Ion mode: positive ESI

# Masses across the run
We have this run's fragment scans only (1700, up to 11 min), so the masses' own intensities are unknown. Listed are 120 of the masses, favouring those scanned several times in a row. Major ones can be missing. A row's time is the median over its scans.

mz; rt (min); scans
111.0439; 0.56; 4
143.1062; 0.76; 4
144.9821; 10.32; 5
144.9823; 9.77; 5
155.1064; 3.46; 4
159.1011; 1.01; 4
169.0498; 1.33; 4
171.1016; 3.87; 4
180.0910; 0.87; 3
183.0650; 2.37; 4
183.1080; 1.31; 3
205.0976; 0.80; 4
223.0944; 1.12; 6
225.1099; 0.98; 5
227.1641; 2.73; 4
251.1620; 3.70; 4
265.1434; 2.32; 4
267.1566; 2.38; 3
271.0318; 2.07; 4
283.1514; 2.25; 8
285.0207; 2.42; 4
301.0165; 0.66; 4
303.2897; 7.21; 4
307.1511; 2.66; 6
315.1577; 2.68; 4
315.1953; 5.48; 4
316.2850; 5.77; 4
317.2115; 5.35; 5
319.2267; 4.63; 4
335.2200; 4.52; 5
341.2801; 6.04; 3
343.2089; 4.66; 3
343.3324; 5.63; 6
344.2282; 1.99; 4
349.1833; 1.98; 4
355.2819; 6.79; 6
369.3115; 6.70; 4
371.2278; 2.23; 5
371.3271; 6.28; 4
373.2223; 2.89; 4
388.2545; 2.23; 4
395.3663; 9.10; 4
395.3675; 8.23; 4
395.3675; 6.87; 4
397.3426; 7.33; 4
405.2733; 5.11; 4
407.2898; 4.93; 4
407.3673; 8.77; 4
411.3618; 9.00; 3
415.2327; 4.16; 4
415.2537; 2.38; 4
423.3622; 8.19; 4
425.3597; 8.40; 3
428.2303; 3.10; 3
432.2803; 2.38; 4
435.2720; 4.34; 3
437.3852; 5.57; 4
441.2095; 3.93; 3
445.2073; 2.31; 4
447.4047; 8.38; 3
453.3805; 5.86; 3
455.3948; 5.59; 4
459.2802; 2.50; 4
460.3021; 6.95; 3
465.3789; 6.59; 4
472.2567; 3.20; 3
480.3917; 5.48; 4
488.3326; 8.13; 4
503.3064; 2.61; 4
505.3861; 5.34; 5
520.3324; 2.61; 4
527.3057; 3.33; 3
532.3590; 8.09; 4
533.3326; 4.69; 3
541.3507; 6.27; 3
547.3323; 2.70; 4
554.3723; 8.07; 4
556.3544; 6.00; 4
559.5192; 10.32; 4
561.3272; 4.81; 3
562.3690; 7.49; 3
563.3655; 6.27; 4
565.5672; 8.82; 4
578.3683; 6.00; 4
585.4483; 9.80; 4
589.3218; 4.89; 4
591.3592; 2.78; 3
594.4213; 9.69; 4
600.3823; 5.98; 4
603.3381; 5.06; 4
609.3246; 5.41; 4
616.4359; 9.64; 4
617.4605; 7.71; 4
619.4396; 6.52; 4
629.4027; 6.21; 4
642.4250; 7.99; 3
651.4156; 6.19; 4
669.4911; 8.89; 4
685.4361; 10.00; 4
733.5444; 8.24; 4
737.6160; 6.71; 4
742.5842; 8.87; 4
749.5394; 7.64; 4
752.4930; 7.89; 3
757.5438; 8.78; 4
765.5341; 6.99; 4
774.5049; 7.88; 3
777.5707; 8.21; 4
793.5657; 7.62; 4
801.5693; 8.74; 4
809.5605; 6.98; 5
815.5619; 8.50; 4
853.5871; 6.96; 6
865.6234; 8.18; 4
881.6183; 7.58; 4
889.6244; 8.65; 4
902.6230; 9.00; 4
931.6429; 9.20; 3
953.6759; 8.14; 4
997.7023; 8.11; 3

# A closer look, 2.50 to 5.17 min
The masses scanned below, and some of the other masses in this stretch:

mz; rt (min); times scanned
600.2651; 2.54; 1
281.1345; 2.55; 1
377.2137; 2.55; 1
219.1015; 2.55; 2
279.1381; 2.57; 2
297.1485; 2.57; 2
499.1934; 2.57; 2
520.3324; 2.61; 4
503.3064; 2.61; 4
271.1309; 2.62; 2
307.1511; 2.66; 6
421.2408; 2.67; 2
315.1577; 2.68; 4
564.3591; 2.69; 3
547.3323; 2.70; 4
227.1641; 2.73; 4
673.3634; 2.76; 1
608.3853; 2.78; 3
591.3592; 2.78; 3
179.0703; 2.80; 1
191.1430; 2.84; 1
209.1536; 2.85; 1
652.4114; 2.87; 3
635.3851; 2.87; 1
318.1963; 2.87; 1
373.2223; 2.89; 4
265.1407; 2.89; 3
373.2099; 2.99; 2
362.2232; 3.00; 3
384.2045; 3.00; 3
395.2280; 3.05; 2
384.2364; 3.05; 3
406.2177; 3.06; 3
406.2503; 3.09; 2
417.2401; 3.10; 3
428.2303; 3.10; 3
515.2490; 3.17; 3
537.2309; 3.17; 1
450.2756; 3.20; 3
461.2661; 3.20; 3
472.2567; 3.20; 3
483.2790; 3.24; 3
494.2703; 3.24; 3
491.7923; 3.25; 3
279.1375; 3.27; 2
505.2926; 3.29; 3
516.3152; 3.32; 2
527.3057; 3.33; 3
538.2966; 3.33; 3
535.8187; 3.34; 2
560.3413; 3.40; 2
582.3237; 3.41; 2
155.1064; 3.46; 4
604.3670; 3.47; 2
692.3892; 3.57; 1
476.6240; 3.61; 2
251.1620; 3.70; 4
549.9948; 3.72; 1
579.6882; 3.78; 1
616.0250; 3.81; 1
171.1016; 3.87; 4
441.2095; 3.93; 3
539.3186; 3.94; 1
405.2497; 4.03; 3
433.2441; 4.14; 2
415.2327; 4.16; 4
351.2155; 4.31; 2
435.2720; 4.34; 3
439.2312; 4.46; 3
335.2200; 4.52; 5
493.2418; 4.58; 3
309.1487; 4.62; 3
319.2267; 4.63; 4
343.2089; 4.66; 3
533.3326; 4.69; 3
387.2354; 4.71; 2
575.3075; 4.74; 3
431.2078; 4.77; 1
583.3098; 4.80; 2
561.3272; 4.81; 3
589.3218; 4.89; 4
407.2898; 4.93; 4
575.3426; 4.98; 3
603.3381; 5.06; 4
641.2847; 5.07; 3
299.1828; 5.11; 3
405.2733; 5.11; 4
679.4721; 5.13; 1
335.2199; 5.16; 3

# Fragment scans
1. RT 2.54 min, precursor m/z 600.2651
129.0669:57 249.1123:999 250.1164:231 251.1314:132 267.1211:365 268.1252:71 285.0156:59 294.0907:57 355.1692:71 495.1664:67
[M+NH4]+ of C28H38O13; probably Lyoniresinol 9'-glucoside, COc1cc(C2c3c(cc(OC)c(O)c3OC)CC(CO)C2COC2OC(CO)C(O)C(O)C2O)cc(OC)c1O or a near isomer. Class: Lignan glycosides.
Candidates for C28H38O13 [M+NH4]+, with the chance of each: Lyoniresinol 9'-glucoside, COc1cc(C2c3c(cc(OC)c(O)c3OC)CC(CO)C2COC2OC(CO)C(O)C(O)C2O)cc(OC)c1O: 0.40 | Lyoniresinol 9-glucoside, COc1cc(C2c3c(cc(OC)c(O)c3OC)CC(COC3OC(CO)C(O)C(O)C3O)C2CO)cc(OC)c1O: 0.21 | COc1cc(C2c3c(cc(OC)c(OC)c3O)CC(COC3OC(CO)C(O)C(O)C3O)C2CO)cc(O)c1OC: 0.11 | COc1cc(C2c3c(cc(OC)c(OC)c3O)CC(CO)C2COC2OC(CO)C(O)C(O)C2O)cc(OC)c1O: 0.07 | other: 0.21
Annotated peaks: 294.0907 C21H12NO+ | 267.1211 C14H19O5+ | 249.1123 C14H17O4+

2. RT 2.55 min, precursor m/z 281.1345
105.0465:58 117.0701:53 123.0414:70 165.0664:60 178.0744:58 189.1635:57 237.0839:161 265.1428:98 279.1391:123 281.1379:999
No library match. No formula scored well. By mass alone: 117.0701 C9H9+.

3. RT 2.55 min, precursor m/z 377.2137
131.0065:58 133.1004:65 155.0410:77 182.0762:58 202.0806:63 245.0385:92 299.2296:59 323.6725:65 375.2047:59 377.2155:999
Tentative composition C16H34NaO8+. This ion alone may not settle the call.

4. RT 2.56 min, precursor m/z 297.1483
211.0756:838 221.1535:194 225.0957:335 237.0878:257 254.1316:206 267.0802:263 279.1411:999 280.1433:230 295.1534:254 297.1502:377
Tentative composition C19H21O3+.

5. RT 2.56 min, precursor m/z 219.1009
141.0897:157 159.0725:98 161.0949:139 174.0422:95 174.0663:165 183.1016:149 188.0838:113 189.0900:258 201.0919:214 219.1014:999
Ion formula C13H15O3+; adduct and structure open. This scan alone may not settle the call.

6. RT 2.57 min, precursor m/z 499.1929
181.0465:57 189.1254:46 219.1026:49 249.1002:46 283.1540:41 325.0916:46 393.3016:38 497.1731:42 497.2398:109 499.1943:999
Tentative composition C25H32NaO9+. This scan alone may not settle the call.

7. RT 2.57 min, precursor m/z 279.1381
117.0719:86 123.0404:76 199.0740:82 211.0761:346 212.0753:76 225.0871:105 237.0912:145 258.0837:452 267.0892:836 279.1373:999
Tentative composition C19H19O2+. This scan alone may not settle the call.

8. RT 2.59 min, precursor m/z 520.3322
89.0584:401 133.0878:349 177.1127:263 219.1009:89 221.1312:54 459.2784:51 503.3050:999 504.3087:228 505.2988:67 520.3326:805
Ion formula C22H50NO12+; adduct and structure open. This scan alone may not settle the call.
Annotated peaks: 520.3326 C22H50NO12+ (precursor) | 503.3050 C22H47O12+ (loss of NH3) | 459.2784 C20H43O11+ (loss of C2H7NO) | 221.1312 C17H17+ | 219.1009 C13H15O3+ | 177.1127 C8H17O4+

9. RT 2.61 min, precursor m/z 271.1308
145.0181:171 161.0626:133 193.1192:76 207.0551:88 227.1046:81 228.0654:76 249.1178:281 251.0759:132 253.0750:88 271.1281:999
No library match. No formula scored well.

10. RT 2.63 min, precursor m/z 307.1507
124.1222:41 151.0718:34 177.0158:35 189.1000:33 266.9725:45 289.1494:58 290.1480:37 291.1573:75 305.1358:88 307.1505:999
Tentative composition C15H24NaO5+. This scan alone may not settle the call.

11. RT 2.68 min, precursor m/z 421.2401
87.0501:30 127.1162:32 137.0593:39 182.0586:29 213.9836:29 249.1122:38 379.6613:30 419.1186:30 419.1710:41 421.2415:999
Tentative composition C18H38NaO9+. This ion alone may not settle the call.

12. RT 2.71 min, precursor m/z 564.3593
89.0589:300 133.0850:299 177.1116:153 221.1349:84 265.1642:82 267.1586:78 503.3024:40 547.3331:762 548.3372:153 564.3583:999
Best structure, with high confidence: dodecaethylene glycol, OCCOCCOCCOCCOCCOCCOCCOCCOCCOCCOCCOCCO (C24H50O13, [M+NH4]+). Class: Organooxygen compounds.
Candidates for C24H50O13 [M+NH4]+, with the chance of each: dodecaethylene glycol, OCCOCCOCCOCCOCCOCCOCCOCCOCCOCCOCCOCCO: 0.94 | other: 0.06
Annotated peaks: 564.3583 C24H54NO13+ (precursor) | 547.3331 C24H51O13+ (loss of NH3) | 267.1586 C15H23O4+ | 265.1642 C12H25O6+ (*CCOCCOCCOCCOCCOCCO) | 177.1116 C8H17O4+ (*CCOCCOCCOCCO) | 133.0850 C6H13O3+ (*CCOCCOCCO) | 89.0589 C4H9O2+ (*CCOCCO)

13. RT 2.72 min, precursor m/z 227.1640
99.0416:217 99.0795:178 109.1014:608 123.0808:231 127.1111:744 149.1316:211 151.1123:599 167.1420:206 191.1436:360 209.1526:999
C13H23O3+; most likely C13H22O3 as [M+H]+. No structure assigned.
Candidates for C13H22O3 [M+H]+, with the chance of each: 6,6-dimethyl-2,5,10-undecanetrione, CC(=O)CCCC(C)(C)C(=O)CCC(C)=O: 0.19 | other: 0.81
Annotated peaks: 209.1526 C13H21O2+ (loss of H2O) | 191.1436 C13H19O+ (loss of 2 H2O) | 167.1420 C11H19O+ (loss of C2H4O2) | 151.1123 C10H15O+ (loss of C3H8O2) | 149.1316 C11H17+ (loss of C2H6O3) | 127.1111 C8H15O+ (loss of C5H8O2) | 123.0808 C8H11O+ (loss of C5H12O2) | 109.1014 C8H13+ (loss of C5H10O3) | 99.0795 C6H11O+ (loss of C7H12O2)

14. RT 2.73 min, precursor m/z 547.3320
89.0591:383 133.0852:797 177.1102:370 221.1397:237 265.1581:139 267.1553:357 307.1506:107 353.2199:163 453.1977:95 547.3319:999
Elutes with scan 12, and the two masses fit one molecule, C24H50O13, as [M+NH4]+ there and [M+H]+ here. That would make the ion C24H51O13+.

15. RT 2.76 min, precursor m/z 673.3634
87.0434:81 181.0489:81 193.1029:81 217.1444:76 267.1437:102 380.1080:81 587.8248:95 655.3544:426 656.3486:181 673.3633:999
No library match. No formula scored well. By mass alone: 87.0434 C4H7O2+.

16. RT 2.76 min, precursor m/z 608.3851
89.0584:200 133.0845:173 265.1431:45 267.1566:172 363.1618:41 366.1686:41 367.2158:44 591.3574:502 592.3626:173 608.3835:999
Tentatively HO-PEG13-OH, OCCOCCOCCOCCOCCOCCOCCOCCOCCOCCOCCOCCOCCO (C26H54O14, [M+NH4]+).

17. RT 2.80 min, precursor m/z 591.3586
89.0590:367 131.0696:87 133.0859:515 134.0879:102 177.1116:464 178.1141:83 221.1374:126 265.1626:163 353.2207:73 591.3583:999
Comes out with scan 16, and together they fit one molecule, C26H54O14, as [M+NH4]+ there and [M+H]+ here. Likely HO-PEG13-OH, OCCOCCOCCOCCOCCOCCOCCOCCOCCOCCOCCOCCOCCO (C26H54O14, [M+H]+).
Candidates for C26H54O14 [M+H]+, with the chance of each: HO-PEG13-OH, OCCOCCOCCOCCOCCOCCOCCOCCOCCOCCOCCOCCOCCO: 0.86 | other: 0.14
Annotated peaks: 591.3583 C26H55O14+ (precursor) | 221.1374 C10H21O5+ (*CCOCCOCCOCCOCCO) | 177.1116 C8H17O4+ (*CCOCCOCCOCCO) | 133.0859 C6H13O3+ (*CCOCCOCCO) | 131.0696 C6H11O3+ | 89.0590 C4H9O2+ (*CCOCCO)

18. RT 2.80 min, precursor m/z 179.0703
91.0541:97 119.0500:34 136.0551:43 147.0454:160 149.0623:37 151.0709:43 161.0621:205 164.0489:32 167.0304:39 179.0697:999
Ion formula C10H11O3+; adduct and structure open.

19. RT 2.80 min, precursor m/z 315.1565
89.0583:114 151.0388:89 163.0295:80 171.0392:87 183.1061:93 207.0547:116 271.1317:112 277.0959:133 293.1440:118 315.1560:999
Tentative composition C17H24NaO4+. This scan alone may not settle the call.

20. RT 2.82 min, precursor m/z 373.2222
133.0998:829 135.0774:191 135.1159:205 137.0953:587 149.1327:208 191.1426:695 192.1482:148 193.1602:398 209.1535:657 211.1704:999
Ion formula C19H33O7+; adduct and structure open. This scan alone may not settle the call.

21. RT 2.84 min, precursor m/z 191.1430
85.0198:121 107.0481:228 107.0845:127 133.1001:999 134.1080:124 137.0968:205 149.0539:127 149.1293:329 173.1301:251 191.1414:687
Tentative composition C13H19O+.
Candidates for C13H18O [M+H]+, with the chance of each: Megastigmatrienone, C=CC=CC1C(C)=CC(=O)CC1(C)C: 0.08 | 1-(5,7-dimethyl-3a,4,7,7a-tetrahydro-3H-inden-4-yl)ethanone, CC(=O)C1C(C)=CC(C)C2C=CCC12: 0.04 | 4-(2,3,4-trimethylcyclohexa-1,3-dien-1-yl)but-3-en-2-one, CC(=O)C=CC1=C(C)C(C)=C(C)CC1: 0.03 | other: 0.85
Annotated peaks: 191.1414 C13H19O+ (precursor) | 137.0968 C9H13O+ (loss of C4H6) | 134.1080 C10H14+• | 133.1001 C10H13+ (loss of C3H6O) | 107.0845 C8H11+ (loss of C5H8O) | 107.0481 C7H7O+ (loss of C6H12)

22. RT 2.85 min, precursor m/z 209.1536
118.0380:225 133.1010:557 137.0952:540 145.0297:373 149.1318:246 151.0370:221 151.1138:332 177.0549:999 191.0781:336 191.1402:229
Ion formula C13H21O2+; adduct and structure open.

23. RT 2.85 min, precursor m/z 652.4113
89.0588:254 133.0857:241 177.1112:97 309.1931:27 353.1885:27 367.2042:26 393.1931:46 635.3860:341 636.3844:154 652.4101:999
Likely HO-PEG14-OH, OCCOCCOCCOCCOCCOCCOCCOCCOCCOCCOCCOCCOCCOCCO (C28H58O15, [M+NH4]+).
Candidates for C28H58O15 [M+NH4]+, with the chance of each: HO-PEG14-OH, OCCOCCOCCOCCOCCOCCOCCOCCOCCOCCOCCOCCOCCOCCO: 0.74 | other: 0.26
Annotated peaks: 652.4101 C28H62NO15+ (precursor) | 635.3860 C28H59O15+ (loss of NH3) | 353.1885 C26H25O+ | 177.1112 C8H17O4+ (*CCOCCOCCOCCO) | 133.0857 C6H13O3+ (*CCOCCOCCO) | 89.0588 C4H9O2+ (*CCOCCO)

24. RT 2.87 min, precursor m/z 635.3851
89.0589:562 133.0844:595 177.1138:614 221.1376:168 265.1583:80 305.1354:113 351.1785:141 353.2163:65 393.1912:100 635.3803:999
Comes out with scan 23, and the two masses fit one molecule, C28H58O15, as [M+NH4]+ there and [M+H]+ here. So this ion is probably C28H59O15+.

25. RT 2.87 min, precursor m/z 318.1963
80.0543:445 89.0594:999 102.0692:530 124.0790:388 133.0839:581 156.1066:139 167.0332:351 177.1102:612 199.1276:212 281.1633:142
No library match. No formula scored well. By mass alone: 89.0594 C4H9O2+.

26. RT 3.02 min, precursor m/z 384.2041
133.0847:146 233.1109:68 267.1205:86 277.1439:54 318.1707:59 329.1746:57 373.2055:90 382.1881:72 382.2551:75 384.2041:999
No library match. No formula scored well.

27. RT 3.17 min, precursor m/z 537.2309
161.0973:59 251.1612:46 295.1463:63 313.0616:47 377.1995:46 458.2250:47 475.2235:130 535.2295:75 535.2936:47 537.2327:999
Tentative composition C25H38NaO11+. This scan alone may not settle the call.

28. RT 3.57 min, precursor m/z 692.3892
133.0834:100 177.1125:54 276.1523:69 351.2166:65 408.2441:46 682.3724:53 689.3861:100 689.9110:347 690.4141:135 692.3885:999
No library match. No formula scored well.

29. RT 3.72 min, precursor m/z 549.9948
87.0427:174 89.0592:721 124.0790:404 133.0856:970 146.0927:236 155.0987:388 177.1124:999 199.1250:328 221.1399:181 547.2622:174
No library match. No formula scored well. By mass alone: 133.0856 C6H13O3+, 89.0592 C4H9O2+.

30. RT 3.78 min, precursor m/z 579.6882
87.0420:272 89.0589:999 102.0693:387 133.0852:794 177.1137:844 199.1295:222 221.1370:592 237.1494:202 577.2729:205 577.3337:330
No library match. No formula scored well. By mass alone: 89.0589 C4H9O2+.

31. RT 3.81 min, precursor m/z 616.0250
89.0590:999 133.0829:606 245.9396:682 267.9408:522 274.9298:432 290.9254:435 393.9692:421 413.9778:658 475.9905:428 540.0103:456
Likely inorganic or metal-containing ion.

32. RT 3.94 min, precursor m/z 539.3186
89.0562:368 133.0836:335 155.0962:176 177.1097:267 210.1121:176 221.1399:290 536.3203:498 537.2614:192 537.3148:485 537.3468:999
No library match. No formula scored well.

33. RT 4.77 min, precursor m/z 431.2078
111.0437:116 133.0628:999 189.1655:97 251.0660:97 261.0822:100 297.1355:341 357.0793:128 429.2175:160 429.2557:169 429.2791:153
Tentative composition C24H31O7+. This scan alone may not settle the call. Much of the strong signal is not assigned to this ion.

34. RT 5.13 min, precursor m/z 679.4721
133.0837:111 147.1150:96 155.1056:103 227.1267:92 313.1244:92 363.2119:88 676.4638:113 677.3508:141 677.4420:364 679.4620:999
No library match. No formula scored well.

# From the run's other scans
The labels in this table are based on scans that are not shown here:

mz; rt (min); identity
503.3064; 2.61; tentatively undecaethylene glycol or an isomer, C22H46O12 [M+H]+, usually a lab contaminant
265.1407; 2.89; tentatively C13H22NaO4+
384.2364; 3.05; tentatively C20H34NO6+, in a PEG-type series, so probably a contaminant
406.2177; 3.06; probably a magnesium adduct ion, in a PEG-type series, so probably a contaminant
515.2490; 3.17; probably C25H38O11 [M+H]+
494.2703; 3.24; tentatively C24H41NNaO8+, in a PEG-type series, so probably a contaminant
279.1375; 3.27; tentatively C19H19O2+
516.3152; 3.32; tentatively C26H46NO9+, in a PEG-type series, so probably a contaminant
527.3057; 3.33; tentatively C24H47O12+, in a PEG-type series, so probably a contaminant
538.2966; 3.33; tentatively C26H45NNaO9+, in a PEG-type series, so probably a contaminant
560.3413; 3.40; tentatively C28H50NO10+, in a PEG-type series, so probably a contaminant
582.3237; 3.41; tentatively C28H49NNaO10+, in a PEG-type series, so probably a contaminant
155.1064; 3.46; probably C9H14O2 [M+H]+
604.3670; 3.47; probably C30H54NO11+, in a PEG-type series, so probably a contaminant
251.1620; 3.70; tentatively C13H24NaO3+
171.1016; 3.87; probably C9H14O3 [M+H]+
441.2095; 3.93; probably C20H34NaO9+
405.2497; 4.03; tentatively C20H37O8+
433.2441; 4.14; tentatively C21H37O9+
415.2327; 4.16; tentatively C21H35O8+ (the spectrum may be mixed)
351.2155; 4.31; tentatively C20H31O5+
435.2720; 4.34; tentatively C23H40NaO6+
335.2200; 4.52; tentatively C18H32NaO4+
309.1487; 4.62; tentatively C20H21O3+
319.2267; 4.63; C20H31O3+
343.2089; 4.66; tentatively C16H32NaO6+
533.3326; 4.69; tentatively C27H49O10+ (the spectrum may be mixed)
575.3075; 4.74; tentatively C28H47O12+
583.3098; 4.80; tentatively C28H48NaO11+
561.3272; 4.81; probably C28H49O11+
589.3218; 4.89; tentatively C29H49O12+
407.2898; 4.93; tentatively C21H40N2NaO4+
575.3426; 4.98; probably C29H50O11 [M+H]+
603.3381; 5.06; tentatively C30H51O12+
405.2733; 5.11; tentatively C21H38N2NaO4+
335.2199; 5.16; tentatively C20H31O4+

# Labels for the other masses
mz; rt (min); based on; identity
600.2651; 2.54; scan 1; likely Lyoniresinol 9'-glucoside or an isomer, C28H38O13 [M+NH4]+
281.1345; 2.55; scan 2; unassigned
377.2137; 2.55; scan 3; tentatively C16H34NaO8+
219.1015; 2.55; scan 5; probably C13H15O3+
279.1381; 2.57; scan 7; tentatively C19H19O2+
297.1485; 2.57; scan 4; tentatively C19H21O3+
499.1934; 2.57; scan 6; tentatively C25H32NaO9+
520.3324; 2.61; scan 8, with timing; probably [M+NH4]+ of the molecule that gives 503.3064 (tentatively undecaethylene glycol or an isomer), usually a lab contaminant
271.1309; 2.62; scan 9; unassigned
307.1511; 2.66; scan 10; tentatively C15H24NaO5+
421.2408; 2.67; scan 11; tentatively C18H38NaO9+
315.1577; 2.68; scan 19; tentatively C17H24NaO4+
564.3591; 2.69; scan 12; dodecaethylene glycol, C24H50O13 [M+NH4]+, usually a lab contaminant
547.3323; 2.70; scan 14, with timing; probably [M+H]+ of the molecule that gives 564.3591 (dodecaethylene glycol), usually a lab contaminant
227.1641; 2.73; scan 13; probably C13H22O3 [M+H]+
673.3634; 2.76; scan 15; unassigned
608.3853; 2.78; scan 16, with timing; probably [M+NH4]+ of the molecule that gives 591.3592 (likely HO-PEG13-OH), usually a lab contaminant
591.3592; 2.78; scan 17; likely HO-PEG13-OH, C26H54O14 [M+H]+, usually a lab contaminant
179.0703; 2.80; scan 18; probably C10H11O3+
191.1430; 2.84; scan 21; tentatively C13H19O+
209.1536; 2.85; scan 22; probably C13H21O2+
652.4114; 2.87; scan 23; likely HO-PEG14-OH, C28H58O15 [M+NH4]+, usually a lab contaminant
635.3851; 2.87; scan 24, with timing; probably [M+H]+ of the molecule that gives 652.4114 (likely HO-PEG14-OH), usually a lab contaminant
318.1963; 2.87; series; probably an ethoxylated polymer, in a series with steps of C2H4O
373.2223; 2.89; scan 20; probably C19H33O7+
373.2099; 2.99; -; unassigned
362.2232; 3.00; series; probably an ethoxylated polymer, in a series with steps of C2H4O
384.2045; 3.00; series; probably an ethoxylated polymer, in a series with steps of C2H4O
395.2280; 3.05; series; probably an ethoxylated polymer, in a series with steps of C2H4O
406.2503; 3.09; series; probably an ethoxylated polymer, in a series with steps of C2H4O
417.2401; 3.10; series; probably an ethoxylated polymer, in a series with steps of C2H4O
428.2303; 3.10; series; probably an ethoxylated polymer, in a series with steps of C2H4O
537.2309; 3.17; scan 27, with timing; probably [M+Na]+ of the molecule that gives 515.2490 (C25H38O11)
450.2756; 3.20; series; probably an ethoxylated polymer, in a series with steps of C2H4O
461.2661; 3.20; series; probably an ethoxylated polymer, in a series with steps of C2H4O
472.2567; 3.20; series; probably an ethoxylated polymer, in a series with steps of C2H4O
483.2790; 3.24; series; probably an ethoxylated polymer, in a series with steps of C2H4O
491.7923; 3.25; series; probably an ethoxylated polymer, in a series with steps of C2H4O
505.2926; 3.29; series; probably an ethoxylated polymer, in a series with steps of C2H4O
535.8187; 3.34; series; probably an ethoxylated polymer, in a series with steps of C2H4O
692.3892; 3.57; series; probably an ethoxylated polymer, in a series with steps of C2H4O
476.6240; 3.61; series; probably an ethoxylated polymer, in a series with steps of C2H4O
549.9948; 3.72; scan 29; unassigned
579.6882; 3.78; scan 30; unassigned
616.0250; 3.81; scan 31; probably an inorganic or metal-containing ion
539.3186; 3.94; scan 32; unassigned
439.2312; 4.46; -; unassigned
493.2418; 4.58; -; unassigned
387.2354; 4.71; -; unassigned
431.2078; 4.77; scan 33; tentatively C24H31O7+ (the spectrum may be mixed)
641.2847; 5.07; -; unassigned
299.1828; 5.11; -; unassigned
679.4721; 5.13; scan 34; unassigned

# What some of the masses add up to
- At 2.61 min, 2 masses probably come from one molecule, tentatively undecaethylene glycol or an isomer (C22H46O12), usually a lab contaminant: 503.3064 [M+H]+ and 520.3324 [M+NH4]+.
- At 2.69 min, 2 masses probably come from one molecule, dodecaethylene glycol (C24H50O13), usually a lab contaminant: 564.3591 [M+NH4]+ and 547.3323 [M+H]+.
- At 2.78 min, 2 masses probably come from one molecule, likely HO-PEG13-OH (C26H54O14), usually a lab contaminant: 591.3592 [M+H]+ and 608.3853 [M+NH4]+.
- At 2.87 min, 2 masses probably come from one molecule, likely HO-PEG14-OH (C28H58O15), usually a lab contaminant: 652.4114 [M+NH4]+ and 635.3851 [M+H]+.
- At 3.17 min, 2 masses probably come from one molecule, C25H38O11: 515.2490 [M+H]+ and 537.2309 [M+Na]+.